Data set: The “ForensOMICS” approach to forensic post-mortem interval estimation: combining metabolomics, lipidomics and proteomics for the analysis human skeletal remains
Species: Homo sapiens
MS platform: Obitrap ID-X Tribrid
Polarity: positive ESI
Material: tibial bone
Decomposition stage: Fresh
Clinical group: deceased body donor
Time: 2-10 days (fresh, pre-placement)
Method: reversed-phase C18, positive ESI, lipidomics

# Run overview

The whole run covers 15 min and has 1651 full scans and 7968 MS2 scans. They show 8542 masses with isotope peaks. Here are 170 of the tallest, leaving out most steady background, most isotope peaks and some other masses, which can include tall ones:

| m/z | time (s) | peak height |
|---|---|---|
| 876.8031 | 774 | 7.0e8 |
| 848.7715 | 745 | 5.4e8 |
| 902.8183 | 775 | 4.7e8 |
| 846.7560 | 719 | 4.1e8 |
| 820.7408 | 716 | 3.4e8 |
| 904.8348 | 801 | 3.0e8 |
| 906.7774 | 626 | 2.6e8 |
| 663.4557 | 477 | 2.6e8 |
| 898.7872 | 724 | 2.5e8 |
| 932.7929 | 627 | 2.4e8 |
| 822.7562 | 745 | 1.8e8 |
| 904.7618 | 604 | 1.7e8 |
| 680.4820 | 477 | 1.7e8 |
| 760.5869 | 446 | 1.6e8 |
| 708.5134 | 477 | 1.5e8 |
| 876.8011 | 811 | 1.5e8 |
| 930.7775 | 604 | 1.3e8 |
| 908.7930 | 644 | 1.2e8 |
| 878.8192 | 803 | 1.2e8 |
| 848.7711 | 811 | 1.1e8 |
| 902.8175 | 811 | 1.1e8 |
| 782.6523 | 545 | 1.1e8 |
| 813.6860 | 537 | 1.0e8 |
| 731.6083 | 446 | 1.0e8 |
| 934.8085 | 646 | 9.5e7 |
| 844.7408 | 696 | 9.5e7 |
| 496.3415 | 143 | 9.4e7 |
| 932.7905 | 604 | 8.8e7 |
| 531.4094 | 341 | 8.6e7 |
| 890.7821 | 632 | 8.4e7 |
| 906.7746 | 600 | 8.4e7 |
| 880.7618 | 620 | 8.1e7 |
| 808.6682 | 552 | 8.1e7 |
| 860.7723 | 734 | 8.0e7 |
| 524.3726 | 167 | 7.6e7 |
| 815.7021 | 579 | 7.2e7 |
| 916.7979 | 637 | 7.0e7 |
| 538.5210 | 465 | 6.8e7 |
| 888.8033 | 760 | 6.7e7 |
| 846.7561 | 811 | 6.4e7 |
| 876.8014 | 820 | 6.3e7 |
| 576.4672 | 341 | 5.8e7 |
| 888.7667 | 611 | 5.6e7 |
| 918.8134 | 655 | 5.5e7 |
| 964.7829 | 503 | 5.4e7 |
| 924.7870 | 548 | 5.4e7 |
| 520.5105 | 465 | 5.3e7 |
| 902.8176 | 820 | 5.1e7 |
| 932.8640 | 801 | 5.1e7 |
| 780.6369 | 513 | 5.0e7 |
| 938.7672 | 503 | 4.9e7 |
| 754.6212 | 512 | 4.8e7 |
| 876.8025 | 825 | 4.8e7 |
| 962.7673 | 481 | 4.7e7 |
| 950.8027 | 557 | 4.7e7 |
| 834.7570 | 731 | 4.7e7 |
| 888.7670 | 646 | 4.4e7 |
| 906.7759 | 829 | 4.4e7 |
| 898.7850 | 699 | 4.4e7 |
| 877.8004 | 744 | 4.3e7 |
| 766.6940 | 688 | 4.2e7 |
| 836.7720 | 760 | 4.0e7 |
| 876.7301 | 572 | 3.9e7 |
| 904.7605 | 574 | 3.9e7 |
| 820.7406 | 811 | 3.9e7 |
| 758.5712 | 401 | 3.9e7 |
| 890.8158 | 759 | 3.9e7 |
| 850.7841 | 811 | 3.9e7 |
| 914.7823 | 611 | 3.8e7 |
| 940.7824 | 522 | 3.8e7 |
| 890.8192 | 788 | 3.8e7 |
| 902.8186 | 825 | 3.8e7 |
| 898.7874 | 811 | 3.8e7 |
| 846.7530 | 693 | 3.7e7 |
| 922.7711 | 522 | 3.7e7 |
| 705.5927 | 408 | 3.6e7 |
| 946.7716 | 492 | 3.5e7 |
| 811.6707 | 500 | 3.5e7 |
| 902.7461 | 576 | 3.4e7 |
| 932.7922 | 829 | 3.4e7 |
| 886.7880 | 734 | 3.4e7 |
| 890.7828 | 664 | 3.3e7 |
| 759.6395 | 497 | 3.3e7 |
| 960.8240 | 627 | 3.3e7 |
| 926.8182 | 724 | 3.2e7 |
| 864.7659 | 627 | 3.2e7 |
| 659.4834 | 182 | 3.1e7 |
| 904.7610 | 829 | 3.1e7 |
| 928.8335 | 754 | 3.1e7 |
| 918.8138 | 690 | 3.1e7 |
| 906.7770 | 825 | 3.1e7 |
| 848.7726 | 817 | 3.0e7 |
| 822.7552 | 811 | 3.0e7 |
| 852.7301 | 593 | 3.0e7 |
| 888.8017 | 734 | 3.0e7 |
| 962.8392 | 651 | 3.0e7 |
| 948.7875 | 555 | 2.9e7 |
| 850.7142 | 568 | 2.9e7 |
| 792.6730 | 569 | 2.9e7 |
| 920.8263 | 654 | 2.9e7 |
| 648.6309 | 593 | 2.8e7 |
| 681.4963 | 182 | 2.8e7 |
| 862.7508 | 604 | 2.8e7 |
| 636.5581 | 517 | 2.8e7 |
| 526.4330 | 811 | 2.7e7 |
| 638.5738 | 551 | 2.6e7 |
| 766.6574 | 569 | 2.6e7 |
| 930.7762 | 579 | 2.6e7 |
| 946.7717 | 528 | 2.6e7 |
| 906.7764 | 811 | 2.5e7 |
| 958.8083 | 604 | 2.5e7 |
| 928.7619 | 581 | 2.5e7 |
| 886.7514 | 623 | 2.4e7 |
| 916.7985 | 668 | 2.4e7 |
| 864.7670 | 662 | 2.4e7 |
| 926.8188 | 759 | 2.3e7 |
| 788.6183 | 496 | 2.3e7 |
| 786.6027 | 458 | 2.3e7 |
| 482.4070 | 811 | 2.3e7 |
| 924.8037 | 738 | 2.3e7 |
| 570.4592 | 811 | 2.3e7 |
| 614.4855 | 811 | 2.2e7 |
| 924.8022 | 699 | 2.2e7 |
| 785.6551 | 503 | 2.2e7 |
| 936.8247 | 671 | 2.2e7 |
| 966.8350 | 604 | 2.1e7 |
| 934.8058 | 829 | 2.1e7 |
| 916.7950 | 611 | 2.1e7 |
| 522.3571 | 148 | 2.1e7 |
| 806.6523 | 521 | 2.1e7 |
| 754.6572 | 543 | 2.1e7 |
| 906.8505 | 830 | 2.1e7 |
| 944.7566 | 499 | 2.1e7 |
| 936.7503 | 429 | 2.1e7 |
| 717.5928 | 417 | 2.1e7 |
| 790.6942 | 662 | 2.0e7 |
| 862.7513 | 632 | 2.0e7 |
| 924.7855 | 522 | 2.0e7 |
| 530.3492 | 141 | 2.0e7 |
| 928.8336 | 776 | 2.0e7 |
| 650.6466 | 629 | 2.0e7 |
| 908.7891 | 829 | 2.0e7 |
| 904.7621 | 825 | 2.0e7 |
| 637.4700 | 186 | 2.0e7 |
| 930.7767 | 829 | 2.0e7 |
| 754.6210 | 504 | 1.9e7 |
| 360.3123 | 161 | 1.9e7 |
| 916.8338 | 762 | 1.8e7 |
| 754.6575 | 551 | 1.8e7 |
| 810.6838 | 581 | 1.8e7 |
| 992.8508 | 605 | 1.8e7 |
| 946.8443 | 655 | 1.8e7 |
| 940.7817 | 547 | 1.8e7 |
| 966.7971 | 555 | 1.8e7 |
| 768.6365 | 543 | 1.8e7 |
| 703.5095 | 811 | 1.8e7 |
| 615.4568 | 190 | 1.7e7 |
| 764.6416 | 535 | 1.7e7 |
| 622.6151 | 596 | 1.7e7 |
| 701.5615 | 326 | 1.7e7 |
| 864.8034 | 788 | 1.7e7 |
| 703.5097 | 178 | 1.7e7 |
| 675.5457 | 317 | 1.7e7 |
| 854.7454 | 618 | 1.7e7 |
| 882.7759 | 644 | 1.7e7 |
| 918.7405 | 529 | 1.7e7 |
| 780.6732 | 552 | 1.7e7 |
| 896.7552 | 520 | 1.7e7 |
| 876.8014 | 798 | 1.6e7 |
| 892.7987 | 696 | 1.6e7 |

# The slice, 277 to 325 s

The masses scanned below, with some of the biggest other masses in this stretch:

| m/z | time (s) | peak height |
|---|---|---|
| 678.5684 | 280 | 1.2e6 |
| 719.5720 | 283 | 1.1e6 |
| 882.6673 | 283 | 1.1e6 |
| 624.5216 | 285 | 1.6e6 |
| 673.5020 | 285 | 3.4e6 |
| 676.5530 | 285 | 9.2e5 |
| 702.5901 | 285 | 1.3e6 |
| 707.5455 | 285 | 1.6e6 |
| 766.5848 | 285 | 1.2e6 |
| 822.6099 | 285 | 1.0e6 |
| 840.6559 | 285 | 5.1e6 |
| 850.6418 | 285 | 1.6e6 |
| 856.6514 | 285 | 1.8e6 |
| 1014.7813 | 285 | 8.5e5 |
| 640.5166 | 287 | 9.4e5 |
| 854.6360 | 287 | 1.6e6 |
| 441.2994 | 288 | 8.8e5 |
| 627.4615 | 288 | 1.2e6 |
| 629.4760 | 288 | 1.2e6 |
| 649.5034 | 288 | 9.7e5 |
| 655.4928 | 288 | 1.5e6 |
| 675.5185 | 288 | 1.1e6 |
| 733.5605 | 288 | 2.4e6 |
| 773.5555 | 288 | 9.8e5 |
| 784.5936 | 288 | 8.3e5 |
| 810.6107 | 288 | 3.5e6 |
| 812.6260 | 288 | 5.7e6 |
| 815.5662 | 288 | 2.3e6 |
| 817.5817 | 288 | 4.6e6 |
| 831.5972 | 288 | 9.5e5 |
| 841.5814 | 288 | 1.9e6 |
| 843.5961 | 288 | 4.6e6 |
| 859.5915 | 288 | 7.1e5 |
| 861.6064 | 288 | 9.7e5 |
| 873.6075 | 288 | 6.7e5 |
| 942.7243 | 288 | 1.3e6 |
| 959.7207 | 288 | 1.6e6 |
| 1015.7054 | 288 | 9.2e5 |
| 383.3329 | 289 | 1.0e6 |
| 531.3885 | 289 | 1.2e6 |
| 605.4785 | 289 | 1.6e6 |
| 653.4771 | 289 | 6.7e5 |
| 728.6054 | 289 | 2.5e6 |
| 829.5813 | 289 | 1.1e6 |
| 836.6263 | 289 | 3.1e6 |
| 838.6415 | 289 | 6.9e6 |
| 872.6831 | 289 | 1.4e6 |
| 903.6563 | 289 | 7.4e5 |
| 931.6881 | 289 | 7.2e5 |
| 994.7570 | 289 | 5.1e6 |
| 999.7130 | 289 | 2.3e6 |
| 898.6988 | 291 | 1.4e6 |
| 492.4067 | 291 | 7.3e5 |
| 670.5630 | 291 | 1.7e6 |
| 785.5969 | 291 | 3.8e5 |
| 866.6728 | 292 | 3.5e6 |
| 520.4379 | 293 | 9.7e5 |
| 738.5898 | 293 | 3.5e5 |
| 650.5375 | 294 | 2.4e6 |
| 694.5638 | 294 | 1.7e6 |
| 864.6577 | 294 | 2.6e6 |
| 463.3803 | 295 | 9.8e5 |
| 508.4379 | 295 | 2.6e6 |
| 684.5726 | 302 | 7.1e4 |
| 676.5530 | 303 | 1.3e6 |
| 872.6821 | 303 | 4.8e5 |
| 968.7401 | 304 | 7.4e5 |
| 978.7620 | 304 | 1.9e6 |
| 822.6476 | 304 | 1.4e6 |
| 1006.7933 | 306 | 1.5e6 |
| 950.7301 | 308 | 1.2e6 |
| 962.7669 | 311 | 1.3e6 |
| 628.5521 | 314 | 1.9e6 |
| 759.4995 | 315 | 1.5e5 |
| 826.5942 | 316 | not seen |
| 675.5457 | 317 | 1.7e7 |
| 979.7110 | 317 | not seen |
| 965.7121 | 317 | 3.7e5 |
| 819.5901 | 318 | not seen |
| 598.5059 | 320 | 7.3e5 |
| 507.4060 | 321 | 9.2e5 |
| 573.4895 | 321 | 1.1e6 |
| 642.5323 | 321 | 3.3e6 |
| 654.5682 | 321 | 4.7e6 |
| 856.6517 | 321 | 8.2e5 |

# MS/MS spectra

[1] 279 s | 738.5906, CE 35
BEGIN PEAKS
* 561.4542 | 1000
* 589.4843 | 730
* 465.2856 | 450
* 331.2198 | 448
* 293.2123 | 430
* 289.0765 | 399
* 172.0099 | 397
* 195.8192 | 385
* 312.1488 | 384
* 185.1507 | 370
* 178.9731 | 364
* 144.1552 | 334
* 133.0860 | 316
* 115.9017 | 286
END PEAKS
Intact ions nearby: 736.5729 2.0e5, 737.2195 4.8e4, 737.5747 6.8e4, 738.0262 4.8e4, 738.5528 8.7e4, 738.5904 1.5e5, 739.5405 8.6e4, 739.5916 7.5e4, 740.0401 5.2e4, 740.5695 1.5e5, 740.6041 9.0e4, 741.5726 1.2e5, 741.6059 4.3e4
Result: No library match. Formula: undetermined. By mass alone: 133.0860 C6H13O3+. Possible markers: 133.0860 (polyethylene glycol unit).

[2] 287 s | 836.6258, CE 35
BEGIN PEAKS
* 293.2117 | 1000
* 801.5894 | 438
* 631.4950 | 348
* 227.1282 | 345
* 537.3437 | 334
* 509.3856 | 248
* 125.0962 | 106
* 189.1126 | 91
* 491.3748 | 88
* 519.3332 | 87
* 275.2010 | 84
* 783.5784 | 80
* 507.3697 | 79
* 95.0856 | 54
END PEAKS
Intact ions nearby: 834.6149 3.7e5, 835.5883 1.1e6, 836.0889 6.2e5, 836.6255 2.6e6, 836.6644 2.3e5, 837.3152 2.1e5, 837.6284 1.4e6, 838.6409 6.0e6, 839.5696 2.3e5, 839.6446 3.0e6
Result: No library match. Formula: undetermined. Neutral losses: H2O + NH3 to 801.5894. By mass alone: 125.0962 C8H13O+, 95.0856 C7H11+.

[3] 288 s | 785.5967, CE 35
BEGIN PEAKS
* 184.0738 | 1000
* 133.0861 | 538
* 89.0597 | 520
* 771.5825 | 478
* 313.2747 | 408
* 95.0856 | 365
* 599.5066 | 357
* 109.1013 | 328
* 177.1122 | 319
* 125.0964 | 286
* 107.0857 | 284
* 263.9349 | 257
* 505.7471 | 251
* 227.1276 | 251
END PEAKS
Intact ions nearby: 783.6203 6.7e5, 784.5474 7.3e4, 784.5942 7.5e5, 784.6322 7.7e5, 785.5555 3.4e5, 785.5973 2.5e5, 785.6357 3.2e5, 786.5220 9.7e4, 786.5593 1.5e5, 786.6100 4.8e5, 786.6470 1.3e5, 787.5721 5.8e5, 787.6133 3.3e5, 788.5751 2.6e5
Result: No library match. Formula: undetermined. By mass alone: 133.0861 C6H13O3+, 125.0964 C8H13O+, 109.1013 C8H13+, 107.0857 C8H11+, 95.0856 C7H11+, 89.0597 C4H9O2+. Possible markers: 133.0861 (polyethylene glycol unit), 89.0597 (polyethylene glycol unit). The spectrum may be mixed.

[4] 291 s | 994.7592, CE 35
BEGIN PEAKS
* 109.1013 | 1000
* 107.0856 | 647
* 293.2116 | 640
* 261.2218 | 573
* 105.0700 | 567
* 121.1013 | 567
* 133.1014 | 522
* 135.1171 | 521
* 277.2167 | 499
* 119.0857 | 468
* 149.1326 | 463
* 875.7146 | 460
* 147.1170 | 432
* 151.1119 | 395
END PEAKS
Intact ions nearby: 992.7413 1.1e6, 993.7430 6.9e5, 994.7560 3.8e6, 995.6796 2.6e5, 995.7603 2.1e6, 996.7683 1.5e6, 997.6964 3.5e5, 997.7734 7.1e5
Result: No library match. Formula: undetermined. By mass alone: 151.1119 C10H15O+, 149.1326 C11H17+, 147.1170 C11H15+, 133.1014 C10H13+, 119.0857 C9H11+, 109.1013 C8H13+, 107.0856 C8H11+, 105.0700 C8H9+.

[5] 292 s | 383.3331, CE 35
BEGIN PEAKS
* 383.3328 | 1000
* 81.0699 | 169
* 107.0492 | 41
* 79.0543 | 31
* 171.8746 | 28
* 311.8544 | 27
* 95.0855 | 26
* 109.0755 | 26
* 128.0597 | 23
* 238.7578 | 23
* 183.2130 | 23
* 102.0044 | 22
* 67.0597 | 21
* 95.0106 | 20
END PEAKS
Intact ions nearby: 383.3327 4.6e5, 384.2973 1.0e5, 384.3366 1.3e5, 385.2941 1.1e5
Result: C27H43O+; most likely C27H42O as [M+H]+. No structure assigned. (p = 0.76). Class: Steroids and steroid derivatives. A better scan would help confirm this.
Possible structures (probability):
- 3,5-cholestadien-7-one, CC(C)CCCC(C)C1CCC2C3C(=O)C=C4C=CCCC4(C)C3CCC12C as [M+H]+: 0.46
- CC(C)CCCC(C)C1CCC2C3=CC=C4CC(=O)CCC4(C)C3CCC21C as [M+H]+: 0.11
- 7-Oxocholesterol, CC(C)CCCC(C)C1CCC2C3C(=O)C=C4CC(O)CCC4(C)C3CCC12C as [M+H-H2O]+: 0.04
- CC(C)CCCC(C)C1CCC2C3C(C=O)=C4C=CCCC4(C)C3CCC12C as [M+H]+: 0.04
- other: 0.35
Assigned peaks:
- 383.3328 = C27H43O+ precursor
- 107.0492 = C7H7O+
- 95.0855 = C7H11+
- 81.0699 = C6H9+
- 79.0543 = C6H7+

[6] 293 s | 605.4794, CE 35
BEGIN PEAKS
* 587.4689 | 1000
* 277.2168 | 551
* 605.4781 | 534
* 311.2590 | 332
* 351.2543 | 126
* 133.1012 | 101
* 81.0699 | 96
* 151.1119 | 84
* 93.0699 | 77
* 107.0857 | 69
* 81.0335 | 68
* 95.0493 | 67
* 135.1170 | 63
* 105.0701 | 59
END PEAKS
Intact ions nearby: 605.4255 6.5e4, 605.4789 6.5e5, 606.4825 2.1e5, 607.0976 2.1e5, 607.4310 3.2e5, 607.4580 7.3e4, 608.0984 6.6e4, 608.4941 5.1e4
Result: Ion formula C37H65O6+; adduct and structure open. (p = 0.97). Class: Glycerolipids.
Assigned peaks:
- 605.4781 = C37H65O6+ precursor
- 587.4689 = C37H63O5+ (loss of H2O)
- 351.2543 = C21H35O4+
- 311.2590 = C19H35O3+
- 277.2168 = C18H29O2+
- 151.1119 = C10H15O+
- 133.1012 = C10H13+
- 107.0857 = C8H11+
- 105.0701 = C8H9+
- 95.0493 = C6H7O+
- 93.0699 = C7H9+
- 81.0699 = C6H9+
- 81.0335 = C5H5O+

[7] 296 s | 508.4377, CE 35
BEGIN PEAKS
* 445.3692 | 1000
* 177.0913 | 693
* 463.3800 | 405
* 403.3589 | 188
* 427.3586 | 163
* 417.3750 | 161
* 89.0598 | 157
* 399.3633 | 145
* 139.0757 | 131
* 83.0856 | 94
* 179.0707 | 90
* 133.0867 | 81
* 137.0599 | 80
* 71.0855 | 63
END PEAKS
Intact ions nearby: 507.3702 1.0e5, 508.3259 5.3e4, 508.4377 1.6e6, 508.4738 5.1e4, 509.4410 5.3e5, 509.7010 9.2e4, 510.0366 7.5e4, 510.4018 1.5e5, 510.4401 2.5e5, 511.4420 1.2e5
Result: Ion formula probably C31H58NO4+. (p = 0.51).
Assigned peaks:
- 463.3800 = C29H51O4+ (loss of C2H7N)
- 445.3692 = C29H49O3+
- 427.3586 = C29H47O2+
- 403.3589 = C27H47O2+ (loss of C4H11NO2)
- 399.3633 = C28H47O+
- 179.0707 = C10H11O3+
- 177.0913 = C11H13O2+
- 139.0757 = C8H11O2+
- 137.0599 = C8H9O2+
- 83.0856 = C6H11+
- 71.0855 = C5H11+

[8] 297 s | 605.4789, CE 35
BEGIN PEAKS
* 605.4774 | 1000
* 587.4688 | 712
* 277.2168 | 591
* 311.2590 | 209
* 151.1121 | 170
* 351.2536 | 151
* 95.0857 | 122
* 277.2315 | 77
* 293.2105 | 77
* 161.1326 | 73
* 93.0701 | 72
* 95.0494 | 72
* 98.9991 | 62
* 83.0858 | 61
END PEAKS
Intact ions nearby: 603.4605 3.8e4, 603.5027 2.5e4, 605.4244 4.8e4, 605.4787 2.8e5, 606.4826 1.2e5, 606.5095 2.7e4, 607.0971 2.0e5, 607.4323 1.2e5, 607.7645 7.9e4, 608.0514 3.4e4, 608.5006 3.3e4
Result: Ion formula C37H65O6+; adduct and structure open. (p = 0.97).
Assigned peaks:
- 605.4774 = C37H65O6+ precursor
- 587.4688 = C37H63O5+ (loss of H2O)
- 351.2536 = C21H35O4+
- 311.2590 = C19H35O3+
- 293.2105 = C18H29O3+
- 277.2168 = C18H29O2+
- 161.1326 = C12H17+
- 151.1121 = C10H15O+
- 95.0857 = C7H11+
- 95.0494 = C6H7O+
- 93.0701 = C7H9+
- 83.0858 = C6H11+

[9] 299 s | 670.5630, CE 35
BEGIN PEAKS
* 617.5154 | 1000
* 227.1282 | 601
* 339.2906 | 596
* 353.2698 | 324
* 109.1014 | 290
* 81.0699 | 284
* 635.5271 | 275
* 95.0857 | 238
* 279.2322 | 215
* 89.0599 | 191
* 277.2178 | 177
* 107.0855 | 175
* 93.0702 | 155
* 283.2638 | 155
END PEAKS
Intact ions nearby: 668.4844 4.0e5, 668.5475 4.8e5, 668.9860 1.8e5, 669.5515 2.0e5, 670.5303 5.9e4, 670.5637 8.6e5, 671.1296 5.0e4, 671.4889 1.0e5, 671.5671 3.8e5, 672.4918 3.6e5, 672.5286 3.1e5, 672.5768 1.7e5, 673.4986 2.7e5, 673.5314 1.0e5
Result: Ion formula probably C39H76NO7+.
Assigned peaks:
- 635.5271 = C39H71O6+ (loss of H2O + NH3)
- 617.5154 = C39H69O5+ (loss of 2 H2O + NH3)
- 353.2698 = C21H37O4+
- 339.2906 = C21H39O3+
- 283.2638 = C18H35O2+
- 279.2322 = C18H31O2+
- 227.1282 = C12H19O4+
- 109.1014 = C8H13+
- 107.0855 = C8H11+
- 95.0857 = C7H11+
- 93.0702 = C7H9+
- 81.0699 = C6H9+

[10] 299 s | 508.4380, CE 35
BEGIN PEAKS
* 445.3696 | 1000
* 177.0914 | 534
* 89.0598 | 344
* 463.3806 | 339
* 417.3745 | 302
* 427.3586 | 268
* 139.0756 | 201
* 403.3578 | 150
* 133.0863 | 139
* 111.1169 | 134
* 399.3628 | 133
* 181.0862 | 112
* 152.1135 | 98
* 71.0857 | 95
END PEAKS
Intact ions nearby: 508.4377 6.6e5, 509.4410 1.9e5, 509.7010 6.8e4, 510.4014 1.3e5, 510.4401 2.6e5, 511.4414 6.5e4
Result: Ion formula probably C31H58NO4+. (p = 0.51).
Assigned peaks:
- 445.3696 = C29H49O3+
- 427.3586 = C29H47O2+
- 417.3745 = C28H49O2+ (loss of C3H9NO2)
- 403.3578 = C27H47O2+ (loss of C4H11NO2)
- 399.3628 = C28H47O+
- 181.0862 = C10H13O3+
- 177.0914 = C11H13O2+
- 139.0756 = C8H11O2+
- 111.1169 = C8H15+
- 71.0857 = C5H11+

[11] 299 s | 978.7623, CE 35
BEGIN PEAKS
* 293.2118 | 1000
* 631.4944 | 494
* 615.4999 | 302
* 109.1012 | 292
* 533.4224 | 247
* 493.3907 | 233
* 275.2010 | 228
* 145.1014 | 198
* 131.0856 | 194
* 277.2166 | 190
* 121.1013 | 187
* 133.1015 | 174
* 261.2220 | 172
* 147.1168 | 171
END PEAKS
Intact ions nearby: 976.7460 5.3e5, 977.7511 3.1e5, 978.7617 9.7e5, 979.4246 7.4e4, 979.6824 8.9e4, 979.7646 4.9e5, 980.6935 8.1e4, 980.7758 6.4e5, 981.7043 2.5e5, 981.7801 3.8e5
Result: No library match. Formula: undetermined. By mass alone: 147.1168 C11H15+, 145.1014 C11H13+, 133.1015 C10H13+, 131.0856 C10H11+, 109.1012 C8H13+.

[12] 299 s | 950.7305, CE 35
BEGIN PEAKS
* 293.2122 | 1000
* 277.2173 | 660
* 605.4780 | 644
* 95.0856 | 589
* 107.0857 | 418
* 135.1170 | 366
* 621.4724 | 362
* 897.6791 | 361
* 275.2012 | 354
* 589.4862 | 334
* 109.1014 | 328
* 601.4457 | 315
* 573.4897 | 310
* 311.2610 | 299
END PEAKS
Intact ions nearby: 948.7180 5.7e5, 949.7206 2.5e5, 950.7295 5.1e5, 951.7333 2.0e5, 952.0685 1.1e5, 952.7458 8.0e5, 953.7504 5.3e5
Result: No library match. Formula: undetermined. By mass alone: 109.1014 C8H13+, 107.0857 C8H11+, 95.0856 C7H11+.

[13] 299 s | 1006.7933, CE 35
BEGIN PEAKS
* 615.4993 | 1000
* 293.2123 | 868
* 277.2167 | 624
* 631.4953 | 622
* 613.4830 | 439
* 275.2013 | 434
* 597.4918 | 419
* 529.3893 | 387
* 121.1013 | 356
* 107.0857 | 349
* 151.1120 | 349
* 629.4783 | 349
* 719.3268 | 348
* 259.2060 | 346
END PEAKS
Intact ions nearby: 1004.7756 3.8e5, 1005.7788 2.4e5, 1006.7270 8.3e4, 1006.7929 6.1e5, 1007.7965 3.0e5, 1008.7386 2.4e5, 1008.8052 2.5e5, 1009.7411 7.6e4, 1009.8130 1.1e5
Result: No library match. Formula: undetermined. By mass alone: 151.1120 C10H15O+, 107.0857 C8H11+.

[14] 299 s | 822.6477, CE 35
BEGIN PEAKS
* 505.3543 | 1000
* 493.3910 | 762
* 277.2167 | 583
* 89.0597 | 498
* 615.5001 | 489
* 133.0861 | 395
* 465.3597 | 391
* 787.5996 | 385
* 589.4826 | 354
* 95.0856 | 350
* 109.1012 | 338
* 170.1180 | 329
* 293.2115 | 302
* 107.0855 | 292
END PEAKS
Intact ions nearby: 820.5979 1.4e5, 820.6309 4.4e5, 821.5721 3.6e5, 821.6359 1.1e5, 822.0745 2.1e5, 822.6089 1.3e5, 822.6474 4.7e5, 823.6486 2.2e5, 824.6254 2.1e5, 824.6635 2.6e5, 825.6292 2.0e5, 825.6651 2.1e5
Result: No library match. Formula: undetermined. By mass alone: 170.1180 C9H16NO2+, 133.0861 C6H13O3+, 109.1012 C8H13+, 107.0855 C8H11+, 95.0856 C7H11+, 89.0597 C4H9O2+. Possible markers: 133.0861 (polyethylene glycol unit), 89.0597 (polyethylene glycol unit).

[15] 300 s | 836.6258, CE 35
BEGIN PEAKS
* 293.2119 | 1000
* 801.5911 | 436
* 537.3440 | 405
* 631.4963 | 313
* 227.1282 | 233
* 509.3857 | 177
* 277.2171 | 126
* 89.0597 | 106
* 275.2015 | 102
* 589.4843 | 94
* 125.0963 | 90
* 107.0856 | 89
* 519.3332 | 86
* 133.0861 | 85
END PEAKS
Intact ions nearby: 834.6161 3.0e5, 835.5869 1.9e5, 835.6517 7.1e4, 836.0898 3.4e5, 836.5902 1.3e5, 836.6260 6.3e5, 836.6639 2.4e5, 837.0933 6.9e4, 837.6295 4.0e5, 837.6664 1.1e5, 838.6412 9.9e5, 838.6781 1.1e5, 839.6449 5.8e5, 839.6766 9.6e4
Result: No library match. Formula: undetermined. By mass alone: 133.0861 C6H13O3+, 125.0963 C8H13O+, 107.0856 C8H11+, 89.0597 C4H9O2+. The spectrum may be mixed.

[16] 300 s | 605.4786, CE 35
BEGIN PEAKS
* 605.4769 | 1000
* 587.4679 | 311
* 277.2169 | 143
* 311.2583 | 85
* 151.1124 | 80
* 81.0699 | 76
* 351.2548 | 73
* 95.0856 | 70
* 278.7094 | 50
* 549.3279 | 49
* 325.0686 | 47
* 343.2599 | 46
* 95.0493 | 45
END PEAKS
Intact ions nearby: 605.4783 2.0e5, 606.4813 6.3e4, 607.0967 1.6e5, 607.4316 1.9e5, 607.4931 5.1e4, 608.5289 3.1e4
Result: Ion formula C37H65O6+; adduct and structure open. (p = 0.97). Class: Glycerolipids.
Assigned peaks:
- 605.4769 = C37H65O6+ precursor
- 587.4679 = C37H63O5+ (loss of H2O)
- 351.2548 = C21H35O4+
- 311.2583 = C19H35O3+
- 277.2169 = C18H29O2+
- 151.1124 = C10H15O+
- 95.0856 = C7H11+
- 95.0493 = C6H7O+
- 81.0699 = C6H9+

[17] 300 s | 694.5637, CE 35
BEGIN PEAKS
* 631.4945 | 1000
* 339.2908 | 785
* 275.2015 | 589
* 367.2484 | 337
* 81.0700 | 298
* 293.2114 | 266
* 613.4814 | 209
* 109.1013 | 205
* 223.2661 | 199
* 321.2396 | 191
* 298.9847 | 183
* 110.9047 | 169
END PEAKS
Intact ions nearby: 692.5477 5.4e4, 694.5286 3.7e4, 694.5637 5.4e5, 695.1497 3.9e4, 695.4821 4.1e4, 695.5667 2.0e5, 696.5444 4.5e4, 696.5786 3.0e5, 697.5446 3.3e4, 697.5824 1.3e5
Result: Ion formula probably C41H76NO7+. Another ion of the same compound would help confirm this. (p = 0.69).
Assigned peaks:
- 631.4945 = C39H67O6+
- 613.4814 = C39H65O5+
- 367.2484 = C21H35O5+
- 339.2908 = C21H39O3+
- 293.2114 = C18H29O3+
- 275.2015 = C18H27O2+
- 109.1013 = C8H13+
- 81.0700 = C6H9+

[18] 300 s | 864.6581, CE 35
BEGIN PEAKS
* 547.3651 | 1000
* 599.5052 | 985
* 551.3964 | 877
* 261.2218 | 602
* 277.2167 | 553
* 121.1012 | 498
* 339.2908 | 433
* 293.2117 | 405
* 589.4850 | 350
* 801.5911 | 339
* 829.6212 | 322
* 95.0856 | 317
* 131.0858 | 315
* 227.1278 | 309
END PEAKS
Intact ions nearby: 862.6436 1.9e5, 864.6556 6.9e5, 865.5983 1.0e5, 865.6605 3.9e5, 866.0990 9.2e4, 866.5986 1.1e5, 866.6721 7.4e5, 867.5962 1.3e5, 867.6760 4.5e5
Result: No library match. Formula: undetermined. Neutral losses: H2O + NH3 to 829.6212. By mass alone: 131.0858 C10H11+, 95.0856 C7H11+.

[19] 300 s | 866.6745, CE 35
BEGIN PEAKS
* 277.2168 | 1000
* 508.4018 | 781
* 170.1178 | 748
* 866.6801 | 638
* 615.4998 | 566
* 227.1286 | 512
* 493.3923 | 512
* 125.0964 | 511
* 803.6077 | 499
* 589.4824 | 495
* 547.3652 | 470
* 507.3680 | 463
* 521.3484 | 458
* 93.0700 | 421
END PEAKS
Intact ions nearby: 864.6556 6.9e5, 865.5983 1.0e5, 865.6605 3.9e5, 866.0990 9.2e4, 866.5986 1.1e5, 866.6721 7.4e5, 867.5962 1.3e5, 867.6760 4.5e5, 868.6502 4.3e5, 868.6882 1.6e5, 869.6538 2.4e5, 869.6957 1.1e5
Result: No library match. Formula: undetermined. By mass alone: 170.1178 C9H16NO2+, 125.0964 C8H13O+, 93.0700 C7H9+.

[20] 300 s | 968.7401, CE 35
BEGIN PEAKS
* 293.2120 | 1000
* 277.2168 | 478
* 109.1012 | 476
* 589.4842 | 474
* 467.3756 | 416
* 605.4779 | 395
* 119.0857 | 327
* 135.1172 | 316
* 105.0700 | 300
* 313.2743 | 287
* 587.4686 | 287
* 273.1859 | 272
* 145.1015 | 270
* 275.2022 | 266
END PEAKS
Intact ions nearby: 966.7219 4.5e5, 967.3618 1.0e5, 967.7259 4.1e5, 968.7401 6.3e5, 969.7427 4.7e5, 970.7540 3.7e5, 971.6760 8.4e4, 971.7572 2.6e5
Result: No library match. Formula: undetermined. By mass alone: 145.1015 C11H13+, 119.0857 C9H11+, 109.1012 C8H13+, 105.0700 C8H9+.

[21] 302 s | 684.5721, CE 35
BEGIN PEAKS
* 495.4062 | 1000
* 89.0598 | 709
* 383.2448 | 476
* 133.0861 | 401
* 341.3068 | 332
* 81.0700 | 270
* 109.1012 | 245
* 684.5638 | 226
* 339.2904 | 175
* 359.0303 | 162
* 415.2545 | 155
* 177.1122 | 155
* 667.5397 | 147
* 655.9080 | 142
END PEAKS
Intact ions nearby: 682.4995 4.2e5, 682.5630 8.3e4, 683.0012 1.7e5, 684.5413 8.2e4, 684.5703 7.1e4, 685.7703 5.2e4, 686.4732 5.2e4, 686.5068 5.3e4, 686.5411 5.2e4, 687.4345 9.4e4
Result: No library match. Formula: undetermined. By mass alone: 133.0861 C6H13O3+, 109.1012 C8H13+, 89.0598 C4H9O2+, 81.0700 C6H9+. Possible markers: 133.0861 (polyethylene glycol unit), 89.0598 (polyethylene glycol unit). The spectrum may be mixed.

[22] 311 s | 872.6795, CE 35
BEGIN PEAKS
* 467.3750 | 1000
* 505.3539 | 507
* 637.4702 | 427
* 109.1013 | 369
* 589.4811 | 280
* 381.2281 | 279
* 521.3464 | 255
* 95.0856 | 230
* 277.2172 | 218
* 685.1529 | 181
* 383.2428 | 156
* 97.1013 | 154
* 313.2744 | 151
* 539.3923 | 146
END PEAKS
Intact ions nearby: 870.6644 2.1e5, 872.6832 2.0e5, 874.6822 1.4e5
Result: Ion formula probably C56H90NO6+. (p = 0.54).
Assigned peaks:
- 637.4702 = C40H63NO5+•
- 589.4811 = C37H65O5+
- 505.3539 = C30H49O6+
- 467.3750 = C28H51O5+
- 383.2428 = C21H35O6+
- 381.2281 = C21H33O6+
- 313.2744 = C19H37O3+
- 277.2172 = C18H29O2+
- 109.1013 = C8H13+
- 97.1013 = C7H13+
- 95.0856 = C7H11+

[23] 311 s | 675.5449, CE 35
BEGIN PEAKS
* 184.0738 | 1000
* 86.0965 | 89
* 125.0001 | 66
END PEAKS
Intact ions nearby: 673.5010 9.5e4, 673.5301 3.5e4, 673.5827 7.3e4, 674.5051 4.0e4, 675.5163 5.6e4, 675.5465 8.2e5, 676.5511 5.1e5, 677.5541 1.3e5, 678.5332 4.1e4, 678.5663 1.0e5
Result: C37H76N2O6P+; most likely C37H75N2O6P as [M+H]+. No structure assigned. (p = 0.96).
Assigned peaks:
- 184.0738 = C5H15NO4P+
- 125.0001 = C2H6O4P+
- 86.0965 = C5H12N+

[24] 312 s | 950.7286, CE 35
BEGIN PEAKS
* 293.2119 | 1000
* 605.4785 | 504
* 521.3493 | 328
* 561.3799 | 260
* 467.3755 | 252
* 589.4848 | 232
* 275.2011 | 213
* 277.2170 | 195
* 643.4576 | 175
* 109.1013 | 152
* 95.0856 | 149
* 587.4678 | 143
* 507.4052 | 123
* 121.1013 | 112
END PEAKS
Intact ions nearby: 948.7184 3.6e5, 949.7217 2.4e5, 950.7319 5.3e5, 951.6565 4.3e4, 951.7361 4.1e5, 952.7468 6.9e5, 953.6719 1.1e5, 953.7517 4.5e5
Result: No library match. Formula: undetermined. By mass alone: 109.1013 C8H13+, 95.0856 C7H11+.

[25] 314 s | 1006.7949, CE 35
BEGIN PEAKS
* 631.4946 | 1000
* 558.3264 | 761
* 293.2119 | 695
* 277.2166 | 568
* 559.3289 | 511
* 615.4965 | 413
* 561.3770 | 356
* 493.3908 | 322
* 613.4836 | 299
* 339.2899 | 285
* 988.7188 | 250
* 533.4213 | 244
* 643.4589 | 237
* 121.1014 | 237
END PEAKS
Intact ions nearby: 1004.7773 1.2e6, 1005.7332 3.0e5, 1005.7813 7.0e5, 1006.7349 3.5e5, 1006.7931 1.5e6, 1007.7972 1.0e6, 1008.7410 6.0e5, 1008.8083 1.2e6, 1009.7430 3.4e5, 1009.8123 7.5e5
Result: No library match. Formula: undetermined.

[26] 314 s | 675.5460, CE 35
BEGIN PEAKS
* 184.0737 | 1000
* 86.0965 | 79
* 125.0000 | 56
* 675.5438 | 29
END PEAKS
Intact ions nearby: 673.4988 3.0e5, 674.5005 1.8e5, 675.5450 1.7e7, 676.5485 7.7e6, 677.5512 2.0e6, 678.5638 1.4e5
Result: C37H76N2O6P+; most likely C37H75N2O6P as [M+H]+. No structure assigned. (p = 0.96).
Assigned peaks:
- 675.5438 = C37H76N2O6P+ precursor
- 184.0737 = C5H15NO4P+
- 125.0000 = C2H6O4P+
- 86.0965 = C5H12N+

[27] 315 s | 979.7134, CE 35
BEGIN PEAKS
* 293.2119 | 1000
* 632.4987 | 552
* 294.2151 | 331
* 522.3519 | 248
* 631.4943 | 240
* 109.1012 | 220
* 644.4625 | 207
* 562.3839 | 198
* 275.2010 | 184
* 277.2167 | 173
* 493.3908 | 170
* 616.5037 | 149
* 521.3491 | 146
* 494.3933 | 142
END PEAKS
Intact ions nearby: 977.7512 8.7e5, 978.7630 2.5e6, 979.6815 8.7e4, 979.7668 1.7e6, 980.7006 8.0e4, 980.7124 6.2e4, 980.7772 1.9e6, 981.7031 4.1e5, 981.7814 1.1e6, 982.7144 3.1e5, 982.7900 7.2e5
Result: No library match. Formula: undetermined. By mass alone: 109.1012 C8H13+.

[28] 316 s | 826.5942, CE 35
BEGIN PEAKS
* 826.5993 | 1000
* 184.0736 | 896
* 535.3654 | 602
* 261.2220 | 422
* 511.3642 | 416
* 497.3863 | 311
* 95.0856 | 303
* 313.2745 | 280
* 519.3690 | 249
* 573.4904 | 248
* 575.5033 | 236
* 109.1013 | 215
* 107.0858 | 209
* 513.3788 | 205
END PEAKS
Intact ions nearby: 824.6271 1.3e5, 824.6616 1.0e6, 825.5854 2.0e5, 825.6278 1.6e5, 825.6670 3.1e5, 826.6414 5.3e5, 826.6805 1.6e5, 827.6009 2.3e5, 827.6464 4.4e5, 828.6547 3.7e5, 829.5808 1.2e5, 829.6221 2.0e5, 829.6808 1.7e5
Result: Ion formula probably C46H85NO9P+. A better scan would help confirm this. (p = 0.72).
Assigned peaks:
- 826.5993 = C46H85NO9P+ precursor
- 575.5033 = C37H67O4+
- 573.4904 = C37H65O4+
- 519.3690 = C31H51O6+
- 313.2745 = C19H37O3+
- 261.2220 = C18H29O+
- 184.0736 = C5H15NO4P+
- 109.1013 = C8H13+
- 107.0858 = C8H11+
- 95.0856 = C7H11+

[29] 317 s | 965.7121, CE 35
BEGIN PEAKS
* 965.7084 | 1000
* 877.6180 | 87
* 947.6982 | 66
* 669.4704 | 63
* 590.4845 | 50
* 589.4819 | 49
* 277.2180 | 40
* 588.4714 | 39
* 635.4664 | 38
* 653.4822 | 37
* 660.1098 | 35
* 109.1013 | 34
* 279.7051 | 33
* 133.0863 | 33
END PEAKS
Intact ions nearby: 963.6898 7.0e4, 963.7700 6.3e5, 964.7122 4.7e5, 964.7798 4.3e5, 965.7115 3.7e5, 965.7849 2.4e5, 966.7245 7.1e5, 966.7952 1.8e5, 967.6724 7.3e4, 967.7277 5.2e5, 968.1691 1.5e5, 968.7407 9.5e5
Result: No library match. Formula: undetermined. Neutral losses: H2O to 947.6982. By mass alone: 133.0863 C6H13O3+, 109.1013 C8H13+. Possible markers: 133.0863 (polyethylene glycol unit).

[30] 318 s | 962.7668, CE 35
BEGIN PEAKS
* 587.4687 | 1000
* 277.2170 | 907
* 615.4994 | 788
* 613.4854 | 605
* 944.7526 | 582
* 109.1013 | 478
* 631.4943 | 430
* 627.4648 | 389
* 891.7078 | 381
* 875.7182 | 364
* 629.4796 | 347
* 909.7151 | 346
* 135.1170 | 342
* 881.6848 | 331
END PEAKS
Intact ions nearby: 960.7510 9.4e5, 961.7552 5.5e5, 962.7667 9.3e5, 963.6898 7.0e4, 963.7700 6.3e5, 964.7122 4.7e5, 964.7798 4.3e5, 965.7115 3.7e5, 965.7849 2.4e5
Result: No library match. Formula: undetermined. Neutral losses: H2O to 944.7526. By mass alone: 109.1013 C8H13+.

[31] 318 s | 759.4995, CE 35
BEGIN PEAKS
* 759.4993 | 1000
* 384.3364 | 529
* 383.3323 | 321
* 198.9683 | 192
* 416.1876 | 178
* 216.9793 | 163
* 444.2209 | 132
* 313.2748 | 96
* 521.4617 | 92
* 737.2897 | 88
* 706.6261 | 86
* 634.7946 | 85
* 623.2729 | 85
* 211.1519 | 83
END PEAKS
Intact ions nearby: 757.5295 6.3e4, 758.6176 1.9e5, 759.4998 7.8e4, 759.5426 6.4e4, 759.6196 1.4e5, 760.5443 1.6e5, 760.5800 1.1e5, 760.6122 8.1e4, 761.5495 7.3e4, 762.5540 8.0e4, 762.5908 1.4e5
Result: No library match. Formula: undetermined. The spectrum may be mixed.

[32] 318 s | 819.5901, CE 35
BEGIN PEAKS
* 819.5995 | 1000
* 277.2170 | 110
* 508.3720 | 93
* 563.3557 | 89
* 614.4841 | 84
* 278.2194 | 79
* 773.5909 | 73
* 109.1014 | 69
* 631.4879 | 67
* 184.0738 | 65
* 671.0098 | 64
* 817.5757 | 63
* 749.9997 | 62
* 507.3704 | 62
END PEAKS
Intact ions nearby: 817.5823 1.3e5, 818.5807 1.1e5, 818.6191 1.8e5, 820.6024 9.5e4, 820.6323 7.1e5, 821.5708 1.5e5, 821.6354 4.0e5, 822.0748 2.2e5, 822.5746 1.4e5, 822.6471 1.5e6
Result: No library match. Formula: undetermined. By mass alone: 109.1014 C8H13+.

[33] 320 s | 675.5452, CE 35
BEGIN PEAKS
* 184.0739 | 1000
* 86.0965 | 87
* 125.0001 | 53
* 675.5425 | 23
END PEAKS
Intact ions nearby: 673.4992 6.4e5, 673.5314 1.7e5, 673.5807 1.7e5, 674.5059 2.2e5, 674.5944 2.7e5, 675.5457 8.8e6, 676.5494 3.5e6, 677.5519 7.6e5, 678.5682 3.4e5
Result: C37H76N2O6P+; most likely C37H75N2O6P as [M+H]+. No structure assigned. (p = 0.96).
Assigned peaks:
- 675.5425 = C37H76N2O6P+ precursor
- 184.0739 = C5H15NO4P+
- 125.0001 = C2H6O4P+
- 86.0965 = C5H12N+

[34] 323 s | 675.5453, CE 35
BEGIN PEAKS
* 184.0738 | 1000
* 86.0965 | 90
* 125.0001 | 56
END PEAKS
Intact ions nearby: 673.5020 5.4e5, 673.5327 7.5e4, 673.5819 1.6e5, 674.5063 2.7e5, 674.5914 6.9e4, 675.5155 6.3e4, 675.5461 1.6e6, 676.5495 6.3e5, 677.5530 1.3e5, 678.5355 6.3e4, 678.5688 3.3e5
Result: C37H76N2O6P+; most likely C37H75N2O6P as [M+H]+. No structure assigned. (p = 0.96).
Assigned peaks:
- 184.0738 = C5H15NO4P+
- 125.0001 = C2H6O4P+
- 86.0965 = C5H12N+

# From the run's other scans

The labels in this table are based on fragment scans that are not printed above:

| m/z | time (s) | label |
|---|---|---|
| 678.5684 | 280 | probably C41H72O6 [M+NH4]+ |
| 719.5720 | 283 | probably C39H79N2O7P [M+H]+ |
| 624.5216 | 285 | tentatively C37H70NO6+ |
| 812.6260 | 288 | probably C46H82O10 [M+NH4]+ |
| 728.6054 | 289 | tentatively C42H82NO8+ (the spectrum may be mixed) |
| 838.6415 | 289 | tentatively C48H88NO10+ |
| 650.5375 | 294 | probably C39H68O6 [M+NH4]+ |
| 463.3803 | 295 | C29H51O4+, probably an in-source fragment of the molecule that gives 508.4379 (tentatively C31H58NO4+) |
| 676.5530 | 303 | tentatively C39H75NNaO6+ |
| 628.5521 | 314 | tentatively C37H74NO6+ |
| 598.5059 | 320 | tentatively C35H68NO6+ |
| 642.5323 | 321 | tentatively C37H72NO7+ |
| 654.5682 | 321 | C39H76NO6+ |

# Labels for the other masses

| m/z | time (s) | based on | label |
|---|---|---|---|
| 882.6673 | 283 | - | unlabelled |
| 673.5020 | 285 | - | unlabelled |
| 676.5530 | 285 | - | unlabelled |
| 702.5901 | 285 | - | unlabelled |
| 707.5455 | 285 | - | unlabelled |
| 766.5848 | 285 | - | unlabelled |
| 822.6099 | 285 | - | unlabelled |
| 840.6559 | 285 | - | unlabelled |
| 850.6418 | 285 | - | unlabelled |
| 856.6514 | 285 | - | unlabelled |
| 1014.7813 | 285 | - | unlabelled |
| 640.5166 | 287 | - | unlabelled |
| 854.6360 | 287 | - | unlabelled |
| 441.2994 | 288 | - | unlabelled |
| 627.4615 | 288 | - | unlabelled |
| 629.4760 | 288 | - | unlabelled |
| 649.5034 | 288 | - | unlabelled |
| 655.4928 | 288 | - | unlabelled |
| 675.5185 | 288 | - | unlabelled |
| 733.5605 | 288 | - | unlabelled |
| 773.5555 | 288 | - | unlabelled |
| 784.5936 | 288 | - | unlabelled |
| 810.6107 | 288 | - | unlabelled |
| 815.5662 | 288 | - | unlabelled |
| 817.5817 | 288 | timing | probably [M+Na]+ of the molecule that gives 812.6260 (C46H82O10) |
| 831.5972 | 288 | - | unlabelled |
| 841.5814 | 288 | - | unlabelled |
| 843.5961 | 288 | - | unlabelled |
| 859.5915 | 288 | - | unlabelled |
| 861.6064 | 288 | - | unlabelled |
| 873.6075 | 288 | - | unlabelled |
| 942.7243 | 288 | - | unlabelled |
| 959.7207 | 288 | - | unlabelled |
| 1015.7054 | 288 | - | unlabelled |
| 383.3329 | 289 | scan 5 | probably C27H42O [M+H]+ |
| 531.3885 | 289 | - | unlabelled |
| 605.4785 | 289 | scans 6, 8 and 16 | C37H65O6+ |
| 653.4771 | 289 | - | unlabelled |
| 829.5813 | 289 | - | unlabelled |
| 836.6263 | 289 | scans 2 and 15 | unlabelled |
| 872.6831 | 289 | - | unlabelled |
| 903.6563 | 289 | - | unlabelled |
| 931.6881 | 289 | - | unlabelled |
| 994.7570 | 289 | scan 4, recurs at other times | unlabelled (perhaps background, or a peak's tail) |
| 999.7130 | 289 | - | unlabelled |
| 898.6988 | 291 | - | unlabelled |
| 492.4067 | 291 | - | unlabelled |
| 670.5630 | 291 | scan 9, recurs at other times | tentatively C39H76NO7+ (perhaps background, or a peak's tail) |
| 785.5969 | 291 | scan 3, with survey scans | probably an isotope peak of 784.5936 |
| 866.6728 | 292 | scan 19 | unlabelled |
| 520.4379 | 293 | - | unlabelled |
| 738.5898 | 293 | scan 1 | unlabelled |
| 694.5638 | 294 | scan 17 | tentatively C41H76NO7+ |
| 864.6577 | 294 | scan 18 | unlabelled |
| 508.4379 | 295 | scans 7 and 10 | tentatively C31H58NO4+ |
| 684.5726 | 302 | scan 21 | unlabelled |
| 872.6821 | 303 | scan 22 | tentatively C56H90NO6+ |
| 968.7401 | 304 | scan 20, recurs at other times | unlabelled (perhaps background, or a peak's tail) |
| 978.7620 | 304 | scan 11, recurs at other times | unlabelled (perhaps background, or a peak's tail) |
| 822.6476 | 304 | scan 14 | unlabelled |
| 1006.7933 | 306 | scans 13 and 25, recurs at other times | unlabelled (perhaps background, or a peak's tail) |
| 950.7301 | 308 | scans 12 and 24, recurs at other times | unlabelled (perhaps background, or a peak's tail) |
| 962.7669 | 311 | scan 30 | unlabelled |
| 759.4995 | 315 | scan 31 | unlabelled |
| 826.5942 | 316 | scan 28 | tentatively C46H85NO9P+ (not in the survey scan, so doubtful) |
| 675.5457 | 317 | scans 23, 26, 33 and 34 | probably C37H75N2O6P [M+H]+ |
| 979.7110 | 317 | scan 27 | unlabelled |
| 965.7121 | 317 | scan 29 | unlabelled |
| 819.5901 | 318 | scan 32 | unlabelled |
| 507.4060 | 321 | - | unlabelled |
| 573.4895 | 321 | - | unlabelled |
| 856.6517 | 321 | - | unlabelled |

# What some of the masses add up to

- At 288 s, 2 masses probably come from one molecule, C46H82O10: 812.6260 [M+NH4]+ and 817.5817 [M+Na]+.